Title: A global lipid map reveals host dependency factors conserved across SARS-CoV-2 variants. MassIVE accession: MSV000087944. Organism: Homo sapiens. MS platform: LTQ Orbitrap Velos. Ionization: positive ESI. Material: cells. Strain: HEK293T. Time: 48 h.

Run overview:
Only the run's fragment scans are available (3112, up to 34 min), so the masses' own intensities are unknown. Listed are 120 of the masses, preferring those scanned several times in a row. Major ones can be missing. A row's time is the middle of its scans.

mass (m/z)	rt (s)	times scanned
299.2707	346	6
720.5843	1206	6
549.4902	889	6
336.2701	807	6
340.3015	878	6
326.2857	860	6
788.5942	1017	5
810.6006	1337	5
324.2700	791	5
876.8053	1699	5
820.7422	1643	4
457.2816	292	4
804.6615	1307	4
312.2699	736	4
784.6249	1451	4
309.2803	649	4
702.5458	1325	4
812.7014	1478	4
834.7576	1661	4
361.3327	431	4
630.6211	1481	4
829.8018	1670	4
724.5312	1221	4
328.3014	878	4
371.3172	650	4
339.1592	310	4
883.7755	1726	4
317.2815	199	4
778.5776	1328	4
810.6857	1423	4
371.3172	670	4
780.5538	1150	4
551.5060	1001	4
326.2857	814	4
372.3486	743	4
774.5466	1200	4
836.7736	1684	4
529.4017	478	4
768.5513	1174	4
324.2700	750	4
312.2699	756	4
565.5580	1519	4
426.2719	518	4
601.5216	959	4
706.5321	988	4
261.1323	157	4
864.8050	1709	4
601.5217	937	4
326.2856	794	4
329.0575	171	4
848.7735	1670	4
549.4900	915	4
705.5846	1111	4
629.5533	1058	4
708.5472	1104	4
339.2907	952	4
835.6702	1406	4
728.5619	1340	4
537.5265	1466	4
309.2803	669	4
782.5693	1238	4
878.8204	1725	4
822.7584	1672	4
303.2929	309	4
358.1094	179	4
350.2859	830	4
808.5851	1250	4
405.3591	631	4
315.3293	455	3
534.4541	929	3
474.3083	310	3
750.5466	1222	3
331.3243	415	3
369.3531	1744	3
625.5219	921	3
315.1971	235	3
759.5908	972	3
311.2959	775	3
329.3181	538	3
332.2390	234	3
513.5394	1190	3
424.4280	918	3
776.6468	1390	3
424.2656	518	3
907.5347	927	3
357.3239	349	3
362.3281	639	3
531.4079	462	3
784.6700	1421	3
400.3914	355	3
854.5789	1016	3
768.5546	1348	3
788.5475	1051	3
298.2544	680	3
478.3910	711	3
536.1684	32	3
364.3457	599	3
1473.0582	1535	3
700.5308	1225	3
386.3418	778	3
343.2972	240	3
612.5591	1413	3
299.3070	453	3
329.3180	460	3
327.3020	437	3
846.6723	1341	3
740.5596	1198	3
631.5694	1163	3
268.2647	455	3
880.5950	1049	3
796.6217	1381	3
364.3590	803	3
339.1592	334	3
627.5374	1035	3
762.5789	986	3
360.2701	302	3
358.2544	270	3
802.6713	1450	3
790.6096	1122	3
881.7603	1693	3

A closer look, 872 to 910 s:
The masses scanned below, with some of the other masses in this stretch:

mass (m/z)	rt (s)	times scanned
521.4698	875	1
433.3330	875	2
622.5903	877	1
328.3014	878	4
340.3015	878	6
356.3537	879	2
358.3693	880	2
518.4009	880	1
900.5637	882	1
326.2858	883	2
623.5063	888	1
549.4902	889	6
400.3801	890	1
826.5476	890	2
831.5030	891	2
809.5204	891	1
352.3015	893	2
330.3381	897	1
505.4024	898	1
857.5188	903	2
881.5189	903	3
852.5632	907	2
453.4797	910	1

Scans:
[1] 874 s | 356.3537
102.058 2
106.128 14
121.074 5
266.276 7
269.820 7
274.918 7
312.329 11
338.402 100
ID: Composition C22H46NO2+; not identified further. Some main peaks are unassigned, so the spectrum may be mixed.

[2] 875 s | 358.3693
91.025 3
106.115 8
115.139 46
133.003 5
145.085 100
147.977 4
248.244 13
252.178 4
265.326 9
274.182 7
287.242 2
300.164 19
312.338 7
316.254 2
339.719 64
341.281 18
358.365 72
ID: Composition C22H48NO2+; not identified further. A better scan would help confirm this.

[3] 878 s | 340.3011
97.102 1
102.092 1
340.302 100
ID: Composition C24H38N+; not identified further. A better scan would help confirm this.
Assigned peaks: 97.102 C7H13+ | 340.302 C24H38N+ (precursor)

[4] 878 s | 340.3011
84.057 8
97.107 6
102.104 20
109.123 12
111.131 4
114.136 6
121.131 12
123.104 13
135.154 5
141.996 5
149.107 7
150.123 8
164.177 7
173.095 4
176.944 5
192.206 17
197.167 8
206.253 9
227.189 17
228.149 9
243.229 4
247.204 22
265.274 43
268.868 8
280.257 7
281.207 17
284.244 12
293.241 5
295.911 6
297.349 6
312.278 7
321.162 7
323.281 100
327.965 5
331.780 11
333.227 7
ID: Composition C24H38N+; not identified further. A better scan would help confirm this. Some main peaks are unassigned, so the spectrum may be mixed.

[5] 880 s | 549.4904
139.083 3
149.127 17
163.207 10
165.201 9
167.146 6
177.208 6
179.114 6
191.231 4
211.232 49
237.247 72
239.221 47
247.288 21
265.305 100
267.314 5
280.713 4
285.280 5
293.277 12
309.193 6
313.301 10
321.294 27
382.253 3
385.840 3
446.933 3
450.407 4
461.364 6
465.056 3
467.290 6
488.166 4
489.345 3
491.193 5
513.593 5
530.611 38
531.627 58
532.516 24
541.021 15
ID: Tentative composition C35H65O4+. A better scan would help confirm this. Some main peaks are unassigned, so the spectrum may be mixed.

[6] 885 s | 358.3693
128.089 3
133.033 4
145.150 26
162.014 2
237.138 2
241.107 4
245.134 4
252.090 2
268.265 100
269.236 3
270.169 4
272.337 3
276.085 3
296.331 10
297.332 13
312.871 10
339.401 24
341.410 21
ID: Tentative composition C22H48NO2+. Some main peaks are unassigned, so the spectrum may be mixed.

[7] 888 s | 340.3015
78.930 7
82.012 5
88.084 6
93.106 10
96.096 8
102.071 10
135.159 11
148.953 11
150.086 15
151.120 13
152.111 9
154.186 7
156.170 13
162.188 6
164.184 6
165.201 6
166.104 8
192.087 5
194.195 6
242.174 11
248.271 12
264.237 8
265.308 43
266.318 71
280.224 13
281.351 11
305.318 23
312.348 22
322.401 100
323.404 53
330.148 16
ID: Composition C24H38N+; not identified further. A better scan would help confirm this. Some main peaks are unassigned, so the spectrum may be mixed.

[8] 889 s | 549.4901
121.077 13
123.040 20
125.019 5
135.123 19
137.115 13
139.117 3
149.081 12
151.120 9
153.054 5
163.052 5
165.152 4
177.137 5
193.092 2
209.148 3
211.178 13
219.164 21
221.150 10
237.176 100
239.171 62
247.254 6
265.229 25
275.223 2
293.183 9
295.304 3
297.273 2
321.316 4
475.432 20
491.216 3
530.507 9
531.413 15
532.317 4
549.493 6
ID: Composition C35H65O4+; not identified further. A better scan would help confirm this. Some main peaks are unassigned, so the spectrum may be mixed.

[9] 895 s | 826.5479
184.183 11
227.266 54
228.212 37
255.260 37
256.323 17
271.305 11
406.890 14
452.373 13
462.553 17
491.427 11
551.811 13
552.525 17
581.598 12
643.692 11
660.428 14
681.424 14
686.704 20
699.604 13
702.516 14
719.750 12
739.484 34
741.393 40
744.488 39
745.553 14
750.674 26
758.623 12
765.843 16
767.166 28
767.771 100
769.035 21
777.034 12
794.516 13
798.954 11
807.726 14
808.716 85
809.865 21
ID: Tentative composition C41H81NO13P+. Another ion of the same compound would help confirm this. Some main peaks are unassigned, so the spectrum may be mixed.

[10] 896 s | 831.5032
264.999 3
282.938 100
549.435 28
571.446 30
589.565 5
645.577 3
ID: Tentative composition C41H77NaO13P+. A better scan would help confirm this. Some main peaks are unassigned, so the spectrum may be mixed.

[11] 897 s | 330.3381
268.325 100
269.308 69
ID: Tentative composition C20H44NO2+. Some main peaks are unassigned, so the spectrum may be mixed.

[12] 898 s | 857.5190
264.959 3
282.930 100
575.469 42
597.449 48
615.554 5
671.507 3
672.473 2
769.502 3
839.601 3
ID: Tentative composition C43H79NaO13P+. A better scan would help confirm this. Some main peaks are unassigned, so the spectrum may be mixed.

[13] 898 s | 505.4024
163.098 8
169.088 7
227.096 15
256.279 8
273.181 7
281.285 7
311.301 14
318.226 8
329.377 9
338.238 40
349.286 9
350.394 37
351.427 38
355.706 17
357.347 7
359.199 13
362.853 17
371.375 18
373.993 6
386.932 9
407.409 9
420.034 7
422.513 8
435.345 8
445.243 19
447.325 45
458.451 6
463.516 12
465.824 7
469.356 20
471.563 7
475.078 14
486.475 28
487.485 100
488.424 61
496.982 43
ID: Tentative composition C30H53N2O4+. A better scan would help confirm this. Some main peaks are unassigned, so the spectrum may be mixed.

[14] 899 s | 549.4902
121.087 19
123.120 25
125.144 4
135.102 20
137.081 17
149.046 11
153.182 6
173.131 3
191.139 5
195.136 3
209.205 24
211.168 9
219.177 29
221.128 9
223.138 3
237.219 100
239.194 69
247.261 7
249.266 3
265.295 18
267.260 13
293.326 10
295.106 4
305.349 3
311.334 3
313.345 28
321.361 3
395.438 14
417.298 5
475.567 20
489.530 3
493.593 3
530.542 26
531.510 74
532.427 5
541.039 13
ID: Composition C35H65O4+; not identified further. A better scan would help confirm this. Some main peaks are unassigned, so the spectrum may be mixed.

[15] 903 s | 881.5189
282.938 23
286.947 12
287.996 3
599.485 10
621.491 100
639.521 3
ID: Tentatively the lipid PI 36:4 (C45H79O13P, [M+Na]+). Another ion of the same compound would help confirm this.
Assigned peaks: 599.485 C42H63O2+

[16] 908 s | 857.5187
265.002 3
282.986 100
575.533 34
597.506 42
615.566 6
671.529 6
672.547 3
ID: Probably PI 34:2, C43H79O13P, as [M+Na]+. A better scan would help confirm this.
Assigned peaks: 671.529 C42H71O6+

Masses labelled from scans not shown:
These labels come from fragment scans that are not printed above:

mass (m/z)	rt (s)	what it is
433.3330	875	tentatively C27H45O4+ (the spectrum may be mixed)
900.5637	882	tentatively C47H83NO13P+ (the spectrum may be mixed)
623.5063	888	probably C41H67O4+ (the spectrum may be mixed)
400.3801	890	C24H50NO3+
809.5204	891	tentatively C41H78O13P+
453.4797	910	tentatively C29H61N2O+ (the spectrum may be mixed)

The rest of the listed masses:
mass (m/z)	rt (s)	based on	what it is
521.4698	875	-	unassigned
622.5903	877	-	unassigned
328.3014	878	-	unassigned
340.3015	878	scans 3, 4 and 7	probably C24H38N+
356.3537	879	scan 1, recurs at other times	probably C22H46NO2+ (the spectrum may be mixed) (perhaps background, or a peak's tail)
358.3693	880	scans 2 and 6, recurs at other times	probably C22H48NO2+ (perhaps background, or a peak's tail)
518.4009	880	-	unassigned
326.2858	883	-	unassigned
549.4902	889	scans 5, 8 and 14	tentatively C35H65O4+ (the spectrum may be mixed)
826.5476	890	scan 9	tentatively C41H81NO13P+ (the spectrum may be mixed)
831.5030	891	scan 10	tentatively C41H77NaO13P+ (the spectrum may be mixed)
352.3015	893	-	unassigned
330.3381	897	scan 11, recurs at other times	tentatively C20H44NO2+ (the spectrum may be mixed) (perhaps background, or a peak's tail)
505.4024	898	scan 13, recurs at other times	tentatively C30H53N2O4+ (the spectrum may be mixed) (perhaps background, or a peak's tail)
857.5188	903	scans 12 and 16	likely PI 34:2, C43H79O13P [M+Na]+
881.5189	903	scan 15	tentatively PI 36:4, C45H79O13P [M+Na]+
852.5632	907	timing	probably [M+NH4]+ of the molecule that gives 857.5188 (likely PI 34:2)

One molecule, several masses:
- At 903 s, 2 masses probably come from one molecule, likely PI 34:2 (C43H79O13P): 857.5188 [M+Na]+ and 852.5632 [M+NH4]+.